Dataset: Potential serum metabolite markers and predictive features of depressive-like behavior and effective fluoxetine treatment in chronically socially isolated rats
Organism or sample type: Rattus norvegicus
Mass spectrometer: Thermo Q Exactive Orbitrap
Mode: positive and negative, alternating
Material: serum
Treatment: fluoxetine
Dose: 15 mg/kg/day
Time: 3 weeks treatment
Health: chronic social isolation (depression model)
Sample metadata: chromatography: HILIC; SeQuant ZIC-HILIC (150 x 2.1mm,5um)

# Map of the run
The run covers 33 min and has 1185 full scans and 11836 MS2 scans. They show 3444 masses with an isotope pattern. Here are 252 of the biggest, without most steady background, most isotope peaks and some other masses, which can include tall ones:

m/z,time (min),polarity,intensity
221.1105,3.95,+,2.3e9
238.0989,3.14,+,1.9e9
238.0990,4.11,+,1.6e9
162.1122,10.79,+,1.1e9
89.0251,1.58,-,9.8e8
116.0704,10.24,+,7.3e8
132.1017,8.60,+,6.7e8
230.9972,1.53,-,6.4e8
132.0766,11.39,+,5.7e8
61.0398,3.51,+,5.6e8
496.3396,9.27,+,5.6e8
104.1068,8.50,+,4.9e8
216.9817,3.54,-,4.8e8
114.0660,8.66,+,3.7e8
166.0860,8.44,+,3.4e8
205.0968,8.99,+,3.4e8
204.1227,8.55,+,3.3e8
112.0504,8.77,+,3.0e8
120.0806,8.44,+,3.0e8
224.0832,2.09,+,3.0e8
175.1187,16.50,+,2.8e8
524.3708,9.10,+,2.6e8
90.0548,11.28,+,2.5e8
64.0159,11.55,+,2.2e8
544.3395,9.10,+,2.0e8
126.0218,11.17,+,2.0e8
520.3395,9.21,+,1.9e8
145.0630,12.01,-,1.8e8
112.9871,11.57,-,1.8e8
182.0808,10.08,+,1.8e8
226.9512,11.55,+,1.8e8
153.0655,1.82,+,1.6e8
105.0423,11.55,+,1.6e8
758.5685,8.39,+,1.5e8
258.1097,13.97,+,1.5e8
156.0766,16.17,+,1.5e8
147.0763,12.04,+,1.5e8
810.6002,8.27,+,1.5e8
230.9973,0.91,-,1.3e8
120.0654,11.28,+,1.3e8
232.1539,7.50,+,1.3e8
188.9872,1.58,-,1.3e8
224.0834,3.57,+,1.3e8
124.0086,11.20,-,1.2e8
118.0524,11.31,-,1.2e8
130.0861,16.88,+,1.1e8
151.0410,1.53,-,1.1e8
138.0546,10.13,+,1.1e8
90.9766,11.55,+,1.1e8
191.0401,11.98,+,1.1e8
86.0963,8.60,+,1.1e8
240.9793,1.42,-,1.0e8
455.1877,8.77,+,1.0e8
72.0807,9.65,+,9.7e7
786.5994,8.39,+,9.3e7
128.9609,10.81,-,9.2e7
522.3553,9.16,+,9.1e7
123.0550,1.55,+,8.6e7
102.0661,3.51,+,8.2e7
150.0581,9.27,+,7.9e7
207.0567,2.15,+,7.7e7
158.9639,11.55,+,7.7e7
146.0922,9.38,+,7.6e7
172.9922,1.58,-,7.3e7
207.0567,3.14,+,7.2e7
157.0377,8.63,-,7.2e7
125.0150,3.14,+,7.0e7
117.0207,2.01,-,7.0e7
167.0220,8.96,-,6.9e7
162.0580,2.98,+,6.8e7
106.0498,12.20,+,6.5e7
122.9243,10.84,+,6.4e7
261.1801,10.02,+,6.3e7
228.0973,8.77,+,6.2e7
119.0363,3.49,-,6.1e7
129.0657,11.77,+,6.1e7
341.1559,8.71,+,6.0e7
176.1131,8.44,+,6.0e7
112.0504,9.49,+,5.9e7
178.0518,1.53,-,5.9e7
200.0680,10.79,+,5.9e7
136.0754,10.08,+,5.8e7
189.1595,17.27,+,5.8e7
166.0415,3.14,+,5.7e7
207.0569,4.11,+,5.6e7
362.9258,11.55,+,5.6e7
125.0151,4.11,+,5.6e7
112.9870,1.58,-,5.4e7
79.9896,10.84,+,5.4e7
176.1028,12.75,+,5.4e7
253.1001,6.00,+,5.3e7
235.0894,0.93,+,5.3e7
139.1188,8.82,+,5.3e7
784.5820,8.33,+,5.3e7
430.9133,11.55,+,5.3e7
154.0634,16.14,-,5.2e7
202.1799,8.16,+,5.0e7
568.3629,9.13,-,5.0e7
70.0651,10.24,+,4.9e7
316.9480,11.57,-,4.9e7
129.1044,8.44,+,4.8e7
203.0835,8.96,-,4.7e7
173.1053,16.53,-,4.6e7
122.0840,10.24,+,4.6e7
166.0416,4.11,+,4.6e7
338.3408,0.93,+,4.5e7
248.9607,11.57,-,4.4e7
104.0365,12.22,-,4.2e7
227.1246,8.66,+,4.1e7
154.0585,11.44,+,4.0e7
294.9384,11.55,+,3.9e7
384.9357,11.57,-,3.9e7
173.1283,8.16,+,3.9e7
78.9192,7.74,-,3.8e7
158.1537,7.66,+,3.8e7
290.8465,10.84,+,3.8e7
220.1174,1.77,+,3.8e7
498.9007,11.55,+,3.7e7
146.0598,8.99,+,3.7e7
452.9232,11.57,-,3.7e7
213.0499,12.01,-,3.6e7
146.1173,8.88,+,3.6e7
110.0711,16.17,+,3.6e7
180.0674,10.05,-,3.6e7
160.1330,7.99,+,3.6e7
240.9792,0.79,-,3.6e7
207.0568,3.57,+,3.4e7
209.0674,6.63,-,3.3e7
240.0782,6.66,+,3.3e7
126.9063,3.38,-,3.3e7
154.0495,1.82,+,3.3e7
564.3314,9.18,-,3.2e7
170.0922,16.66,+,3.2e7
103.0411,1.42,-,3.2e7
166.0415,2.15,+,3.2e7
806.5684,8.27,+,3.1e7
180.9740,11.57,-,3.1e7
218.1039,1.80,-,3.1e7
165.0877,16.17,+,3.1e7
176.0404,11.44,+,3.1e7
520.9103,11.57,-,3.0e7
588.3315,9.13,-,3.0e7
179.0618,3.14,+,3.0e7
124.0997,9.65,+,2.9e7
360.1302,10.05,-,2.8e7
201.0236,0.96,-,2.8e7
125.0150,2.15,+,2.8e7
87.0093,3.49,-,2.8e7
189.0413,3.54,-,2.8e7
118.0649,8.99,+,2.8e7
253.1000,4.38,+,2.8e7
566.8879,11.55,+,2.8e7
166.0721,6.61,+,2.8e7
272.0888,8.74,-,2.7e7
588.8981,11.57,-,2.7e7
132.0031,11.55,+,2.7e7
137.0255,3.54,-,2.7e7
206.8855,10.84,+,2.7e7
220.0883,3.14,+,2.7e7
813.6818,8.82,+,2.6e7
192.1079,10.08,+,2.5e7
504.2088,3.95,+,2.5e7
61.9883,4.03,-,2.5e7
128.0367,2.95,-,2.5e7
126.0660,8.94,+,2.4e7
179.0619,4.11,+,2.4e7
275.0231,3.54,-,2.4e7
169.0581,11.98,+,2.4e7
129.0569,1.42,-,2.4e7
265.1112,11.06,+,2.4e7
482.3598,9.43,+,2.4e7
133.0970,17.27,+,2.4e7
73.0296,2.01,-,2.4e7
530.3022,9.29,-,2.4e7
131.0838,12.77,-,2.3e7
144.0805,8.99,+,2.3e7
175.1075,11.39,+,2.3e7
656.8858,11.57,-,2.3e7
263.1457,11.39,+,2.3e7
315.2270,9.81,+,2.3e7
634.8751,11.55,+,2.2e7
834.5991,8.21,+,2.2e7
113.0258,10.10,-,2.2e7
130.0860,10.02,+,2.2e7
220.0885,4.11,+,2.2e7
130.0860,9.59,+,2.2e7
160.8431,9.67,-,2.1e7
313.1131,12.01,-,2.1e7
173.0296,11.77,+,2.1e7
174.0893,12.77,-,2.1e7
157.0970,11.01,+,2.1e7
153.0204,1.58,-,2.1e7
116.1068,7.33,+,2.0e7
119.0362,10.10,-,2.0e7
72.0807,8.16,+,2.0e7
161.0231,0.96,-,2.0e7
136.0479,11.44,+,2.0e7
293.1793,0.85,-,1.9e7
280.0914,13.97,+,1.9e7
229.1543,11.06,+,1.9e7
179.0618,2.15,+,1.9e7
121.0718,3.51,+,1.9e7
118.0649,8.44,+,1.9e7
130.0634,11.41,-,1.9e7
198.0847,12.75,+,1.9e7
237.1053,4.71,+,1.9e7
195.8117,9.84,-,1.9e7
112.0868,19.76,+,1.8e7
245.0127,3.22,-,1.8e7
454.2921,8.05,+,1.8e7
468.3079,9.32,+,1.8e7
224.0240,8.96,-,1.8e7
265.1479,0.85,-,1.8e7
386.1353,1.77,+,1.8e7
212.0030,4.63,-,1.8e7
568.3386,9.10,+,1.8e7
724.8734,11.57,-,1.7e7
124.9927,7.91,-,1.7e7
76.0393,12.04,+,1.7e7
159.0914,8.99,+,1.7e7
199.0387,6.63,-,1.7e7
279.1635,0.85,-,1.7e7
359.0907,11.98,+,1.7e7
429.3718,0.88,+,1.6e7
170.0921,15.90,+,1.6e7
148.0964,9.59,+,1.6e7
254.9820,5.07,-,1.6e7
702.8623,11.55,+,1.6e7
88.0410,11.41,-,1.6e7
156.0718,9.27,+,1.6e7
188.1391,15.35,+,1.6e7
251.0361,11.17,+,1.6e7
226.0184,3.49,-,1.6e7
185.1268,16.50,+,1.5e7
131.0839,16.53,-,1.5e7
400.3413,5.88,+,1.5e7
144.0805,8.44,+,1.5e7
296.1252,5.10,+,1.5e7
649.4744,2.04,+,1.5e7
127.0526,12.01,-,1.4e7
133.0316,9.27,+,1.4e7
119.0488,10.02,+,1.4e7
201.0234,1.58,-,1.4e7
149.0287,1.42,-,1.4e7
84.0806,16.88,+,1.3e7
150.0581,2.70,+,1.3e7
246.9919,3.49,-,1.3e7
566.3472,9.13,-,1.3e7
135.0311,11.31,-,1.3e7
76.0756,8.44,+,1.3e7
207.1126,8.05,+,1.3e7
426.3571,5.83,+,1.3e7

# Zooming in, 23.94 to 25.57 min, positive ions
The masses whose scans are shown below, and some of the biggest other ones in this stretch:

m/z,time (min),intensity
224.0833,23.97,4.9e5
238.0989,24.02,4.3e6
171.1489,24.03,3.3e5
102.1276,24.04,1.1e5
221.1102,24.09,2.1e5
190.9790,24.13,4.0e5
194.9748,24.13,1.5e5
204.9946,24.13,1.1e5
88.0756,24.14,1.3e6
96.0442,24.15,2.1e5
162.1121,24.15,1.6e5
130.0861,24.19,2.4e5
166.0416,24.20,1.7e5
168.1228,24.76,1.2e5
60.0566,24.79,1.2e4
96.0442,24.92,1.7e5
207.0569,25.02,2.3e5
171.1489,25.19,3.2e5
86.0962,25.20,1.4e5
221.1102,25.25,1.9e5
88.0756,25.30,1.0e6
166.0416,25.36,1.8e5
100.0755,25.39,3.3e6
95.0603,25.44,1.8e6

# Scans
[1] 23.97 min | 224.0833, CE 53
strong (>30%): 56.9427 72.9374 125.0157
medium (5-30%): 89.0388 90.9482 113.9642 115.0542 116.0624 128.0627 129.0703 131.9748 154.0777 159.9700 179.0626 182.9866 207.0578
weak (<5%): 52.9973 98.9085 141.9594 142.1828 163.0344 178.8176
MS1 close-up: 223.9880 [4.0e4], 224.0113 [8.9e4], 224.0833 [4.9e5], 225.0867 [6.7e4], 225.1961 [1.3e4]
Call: Fragment formulas: 207.0578 C12H12ClO+, 125.0157 C7H6Cl+. Composition C12H15ClNO+; not identified further. Estimated probability 1.00. Likely class: Benzene and substituted derivatives.

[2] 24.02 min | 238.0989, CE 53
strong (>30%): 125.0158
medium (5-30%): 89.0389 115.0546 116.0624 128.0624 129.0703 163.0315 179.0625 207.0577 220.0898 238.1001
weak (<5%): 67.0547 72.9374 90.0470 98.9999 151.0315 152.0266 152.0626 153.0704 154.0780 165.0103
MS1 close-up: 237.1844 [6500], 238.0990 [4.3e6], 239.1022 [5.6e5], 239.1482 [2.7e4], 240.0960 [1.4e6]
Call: Marker ions: 125.0158 chlorobenzyl. Ketamine, C13H16ClNO, [M+H]+, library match (level 2). SMILES CNC1(c2ccccc2Cl)CCCCC1=O

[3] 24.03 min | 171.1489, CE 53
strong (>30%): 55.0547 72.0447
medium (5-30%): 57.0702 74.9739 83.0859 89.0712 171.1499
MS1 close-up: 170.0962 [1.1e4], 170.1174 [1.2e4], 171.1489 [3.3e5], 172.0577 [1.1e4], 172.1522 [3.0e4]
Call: Peaks explained: 89.0712 C3H9N2O+, 72.0447 C3H6NO+, 55.0547 C4H7+. Ion C9H19N2O+, likely [M+H]+ of C9H18N2O; structure open. Estimated probability 0.97.
Chance of each structure for C9H18N2O [M+H]+: 3-Cyclohexyl-1,1-dimethylurea, CN(C)C(=O)NC1CCCCC1 43%; not listed 57%

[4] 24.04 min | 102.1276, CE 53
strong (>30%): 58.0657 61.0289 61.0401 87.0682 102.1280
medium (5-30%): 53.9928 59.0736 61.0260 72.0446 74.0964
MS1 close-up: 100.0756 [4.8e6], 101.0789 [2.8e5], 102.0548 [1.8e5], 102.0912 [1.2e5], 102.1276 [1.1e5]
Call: Assigned product ions: 74.0964 C4H12N+, 58.0657 C3H8N+. Ion C6H16N+, likely [M+H]+ of C6H15N; structure open. Much of the strong signal is not assigned to this ion. The spectrum may be mixed.

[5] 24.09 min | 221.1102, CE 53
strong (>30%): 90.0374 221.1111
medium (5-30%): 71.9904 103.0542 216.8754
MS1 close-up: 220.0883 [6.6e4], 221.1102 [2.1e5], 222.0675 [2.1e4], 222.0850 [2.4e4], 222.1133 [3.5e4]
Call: Fragment formulas: 90.0374 C3H8NS+, 71.9904 C2H2NS+. C12H16N2S, seen as [M+H]+; assigned to Xylazine, Cc1cccc(C)c1NC1=NCCCS1. Estimated probability 0.96.
Chance of each structure for C12H16N2S [M+H]+: Xylazine, Cc1cccc(C)c1NC1=NCCCS1 96%; not listed 4%

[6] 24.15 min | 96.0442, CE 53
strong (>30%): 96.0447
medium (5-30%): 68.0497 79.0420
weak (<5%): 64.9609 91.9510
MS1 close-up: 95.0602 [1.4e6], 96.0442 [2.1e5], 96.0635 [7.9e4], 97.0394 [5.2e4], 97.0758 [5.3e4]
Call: Composition C5H6NO+; not identified further. May be an in-source fragment. Estimated probability 1.00.

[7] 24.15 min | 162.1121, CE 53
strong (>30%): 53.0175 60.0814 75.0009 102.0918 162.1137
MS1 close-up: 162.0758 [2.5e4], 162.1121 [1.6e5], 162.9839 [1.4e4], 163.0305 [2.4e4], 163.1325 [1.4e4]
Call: Fragments: 102.0918 C5H12NO+, 60.0814 C3H10N+. Composition C7H16NO3+; not identified further. Estimated probability 1.00.

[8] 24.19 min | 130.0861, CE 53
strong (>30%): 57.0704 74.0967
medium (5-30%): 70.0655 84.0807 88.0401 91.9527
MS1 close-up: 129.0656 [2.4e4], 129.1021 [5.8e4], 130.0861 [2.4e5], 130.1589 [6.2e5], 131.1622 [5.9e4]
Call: Fragments: 84.0807 C5H10N+, 74.0967 C4H12N+, 70.0655 C4H8N+, 57.0704 C4H9+. Ion C6H12NO2+, likely [M+H]+ of C6H11NO2; structure open. Estimated probability 0.91.
Chance of each structure for C6H11NO2 [M+H]+: 2-iminohexanoic acid, CCCCC(=N)C(=O)O 4%; 2-imino-3-methylpentanoic acid, CCC(C)C(=N)C(=O)O 4%; Pipecolic acid, O=C(O)C1CCCCN1 3%; not listed 89%

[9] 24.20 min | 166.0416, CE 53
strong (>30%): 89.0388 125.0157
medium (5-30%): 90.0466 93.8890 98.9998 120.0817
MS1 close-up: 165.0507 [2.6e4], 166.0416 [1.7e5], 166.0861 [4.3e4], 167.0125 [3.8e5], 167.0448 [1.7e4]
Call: Fragment formulas: 125.0157 C7H6Cl+, 98.9998 C5H4Cl+, 89.0388 C7H5+. Composition C9H9ClN+; not identified further. Estimated probability 0.99. Likely class: Benzene and substituted derivatives.

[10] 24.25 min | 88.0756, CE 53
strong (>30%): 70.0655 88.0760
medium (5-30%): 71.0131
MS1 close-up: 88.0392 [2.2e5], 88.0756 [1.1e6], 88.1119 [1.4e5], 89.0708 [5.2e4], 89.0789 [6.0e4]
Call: Ion C4H10NO+, likely [M+H]+ of C4H9NO; structure open. Estimated probability 0.93.
Chance of each structure for C4H9NO [M+H]+: 2-(1-Aziridinyl)ethanol, OCCN1CC1 17%; pyrrolidin-3-ol, OC1CCNC1 6%; Morpholine, C1COCCN1 6%; 3-aminobutan-2-one, CC(=O)C(C)N 4%; not listed 67%

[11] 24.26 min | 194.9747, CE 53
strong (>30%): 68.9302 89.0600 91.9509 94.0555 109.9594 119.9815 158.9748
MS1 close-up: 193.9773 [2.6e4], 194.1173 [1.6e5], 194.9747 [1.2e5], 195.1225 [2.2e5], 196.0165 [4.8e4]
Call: Reads as inorganic or metal-containing ion. Estimated probability 0.65. The spectrum may be mixed.

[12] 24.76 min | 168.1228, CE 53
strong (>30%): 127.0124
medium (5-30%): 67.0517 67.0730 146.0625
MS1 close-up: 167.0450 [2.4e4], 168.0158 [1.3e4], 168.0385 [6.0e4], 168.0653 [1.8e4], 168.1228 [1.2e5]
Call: Tentative composition C6H18NO4+. This ion alone may not settle the call. Much of the strong signal is not assigned to this ion.

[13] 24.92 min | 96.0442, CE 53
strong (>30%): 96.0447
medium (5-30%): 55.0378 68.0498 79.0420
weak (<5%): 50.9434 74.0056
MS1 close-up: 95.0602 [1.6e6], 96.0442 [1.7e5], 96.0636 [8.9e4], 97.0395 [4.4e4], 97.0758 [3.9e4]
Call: Ion C5H6NO+, likely [M+H]+ of C5H5NO; structure open. Estimated probability 0.87.
Chance of each structure for C5H5NO [M+H]+: Pyridine-N-oxide, [O-][n+]1ccccc1 33%; N-cyclopenta-2,4-dien-1-ylidenehydroxylamine, ON=C1C=CC=C1 10%; not listed 57%

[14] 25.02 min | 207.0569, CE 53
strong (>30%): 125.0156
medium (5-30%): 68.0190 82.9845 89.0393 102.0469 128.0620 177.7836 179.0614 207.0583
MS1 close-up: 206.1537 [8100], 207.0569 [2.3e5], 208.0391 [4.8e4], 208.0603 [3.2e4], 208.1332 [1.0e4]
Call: Composition C12H12ClO+; not identified further. A better scan would help confirm this. Estimated probability 0.97.

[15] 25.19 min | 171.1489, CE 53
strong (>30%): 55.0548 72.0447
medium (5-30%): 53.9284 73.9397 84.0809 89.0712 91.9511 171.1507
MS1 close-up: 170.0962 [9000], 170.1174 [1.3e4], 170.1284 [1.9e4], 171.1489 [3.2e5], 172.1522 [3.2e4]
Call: Ion C9H19N2O+, likely [M+H]+ of C9H18N2O; structure open. Estimated probability 0.97.

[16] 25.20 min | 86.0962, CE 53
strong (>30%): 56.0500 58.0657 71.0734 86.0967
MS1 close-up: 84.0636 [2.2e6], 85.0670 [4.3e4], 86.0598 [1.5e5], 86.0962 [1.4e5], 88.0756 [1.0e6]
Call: Assigned product ions: 58.0657 C3H8N+, 56.0500 C3H6N+. Composition C5H12N+; not identified further. Estimated probability 1.00.

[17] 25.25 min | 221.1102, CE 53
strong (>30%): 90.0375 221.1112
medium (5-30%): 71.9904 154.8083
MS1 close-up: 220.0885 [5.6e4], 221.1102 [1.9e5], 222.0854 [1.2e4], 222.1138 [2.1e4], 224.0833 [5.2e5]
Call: C12H16N2S, seen as [M+H]+; assigned to Xylazine, Cc1cccc(C)c1NC1=NCCCS1. Estimated probability 0.90.
Chance of each structure for C12H16N2S [M+H]+: Xylazine, Cc1cccc(C)c1NC1=NCCCS1 90%; not listed 10%

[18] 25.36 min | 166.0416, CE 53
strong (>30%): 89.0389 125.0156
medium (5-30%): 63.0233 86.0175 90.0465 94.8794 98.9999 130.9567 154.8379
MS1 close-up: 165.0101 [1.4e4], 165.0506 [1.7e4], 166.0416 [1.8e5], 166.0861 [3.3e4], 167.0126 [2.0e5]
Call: Assigned ions: 125.0156 C7H6Cl+, 98.9999 C5H4Cl+, 89.0389 C7H5+, 63.0233 C5H3+. Composition C9H9ClN+; not identified further. Estimated probability 0.99.

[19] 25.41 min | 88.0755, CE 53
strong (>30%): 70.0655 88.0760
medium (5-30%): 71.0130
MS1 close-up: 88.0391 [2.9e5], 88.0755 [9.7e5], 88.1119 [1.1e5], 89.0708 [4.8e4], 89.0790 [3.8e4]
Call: Ion C4H10NO+, likely [M+H]+ of C4H9NO; structure open. Estimated probability 0.93.
Chance of each structure for C4H9NO [M+H]+: 2-(1-Aziridinyl)ethanol, OCCN1CC1 17%; pyrrolidin-3-ol, OC1CCNC1 6%; Morpholine, C1COCCN1 6%; 3-aminobutan-2-one, CC(=O)C(C)N 4%; not listed 67%

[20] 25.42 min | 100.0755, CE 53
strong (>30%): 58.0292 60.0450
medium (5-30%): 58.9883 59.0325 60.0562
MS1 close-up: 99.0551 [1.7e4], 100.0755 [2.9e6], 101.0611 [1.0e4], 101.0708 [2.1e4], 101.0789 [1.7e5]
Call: Peaks explained: 60.0450 C2H6NO+, 58.0292 C2H4NO+. Composition C5H10NO+; not identified further. Estimated probability 1.00.

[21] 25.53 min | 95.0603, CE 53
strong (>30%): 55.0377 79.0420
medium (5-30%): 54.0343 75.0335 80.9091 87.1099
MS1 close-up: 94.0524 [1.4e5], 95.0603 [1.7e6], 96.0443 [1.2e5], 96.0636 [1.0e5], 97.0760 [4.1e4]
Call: Composition C5H7N2+; not identified further. Estimated probability 0.99.

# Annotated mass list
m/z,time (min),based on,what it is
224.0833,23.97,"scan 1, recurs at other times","C12H15ClNO+ (perhaps background, or a peak's tail)"
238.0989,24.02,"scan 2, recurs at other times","putatively Ketamine, C13H16ClNO [M+H]+ (perhaps background, or a peak's tail)"
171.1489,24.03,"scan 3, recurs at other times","probably C9H18N2O [M+H]+ (perhaps background, or a peak's tail)"
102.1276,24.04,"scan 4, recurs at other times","probably C6H15N [M+H]+ (the spectrum may be mixed) (perhaps background, or a peak's tail)"
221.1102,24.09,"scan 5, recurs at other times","Xylazine, C12H16N2S [M+H]+ (perhaps background, or a peak's tail)"
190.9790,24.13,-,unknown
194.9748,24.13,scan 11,probably an inorganic or metal-containing ion
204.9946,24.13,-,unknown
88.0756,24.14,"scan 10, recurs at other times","probably C4H9NO [M+H]+ (perhaps background, or a peak's tail)"
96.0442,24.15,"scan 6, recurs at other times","C5H6NO+ (perhaps background, or a peak's tail)"
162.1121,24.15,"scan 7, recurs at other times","C7H16NO3+ (perhaps background, or a peak's tail)"
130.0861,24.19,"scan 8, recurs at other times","probably C6H11NO2 [M+H]+ (perhaps background, or a peak's tail)"
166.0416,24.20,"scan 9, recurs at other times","C9H9ClN+ (perhaps background, or a peak's tail)"
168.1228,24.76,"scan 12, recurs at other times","tentatively C6H18NO4+ (the spectrum may be mixed) (perhaps background, or a peak's tail)"
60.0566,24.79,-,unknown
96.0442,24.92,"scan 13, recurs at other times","probably C5H5NO [M+H]+ (perhaps background, or a peak's tail)"
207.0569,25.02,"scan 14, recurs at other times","probably C12H12ClO+ (perhaps background, or a peak's tail)"
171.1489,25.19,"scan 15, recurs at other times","probably C9H18N2O [M+H]+ (perhaps background, or a peak's tail)"
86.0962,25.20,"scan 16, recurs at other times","C5H12N+ (perhaps background, or a peak's tail)"
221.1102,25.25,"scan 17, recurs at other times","Xylazine, C12H16N2S [M+H]+ (perhaps background, or a peak's tail)"
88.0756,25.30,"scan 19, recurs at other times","probably C4H9NO [M+H]+ (perhaps background, or a peak's tail)"
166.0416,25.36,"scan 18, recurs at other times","C9H9ClN+ (perhaps background, or a peak's tail)"
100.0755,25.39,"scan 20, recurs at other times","C5H10NO+ (perhaps background, or a peak's tail)"
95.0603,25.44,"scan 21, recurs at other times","C5H7N2+ (perhaps background, or a peak's tail)"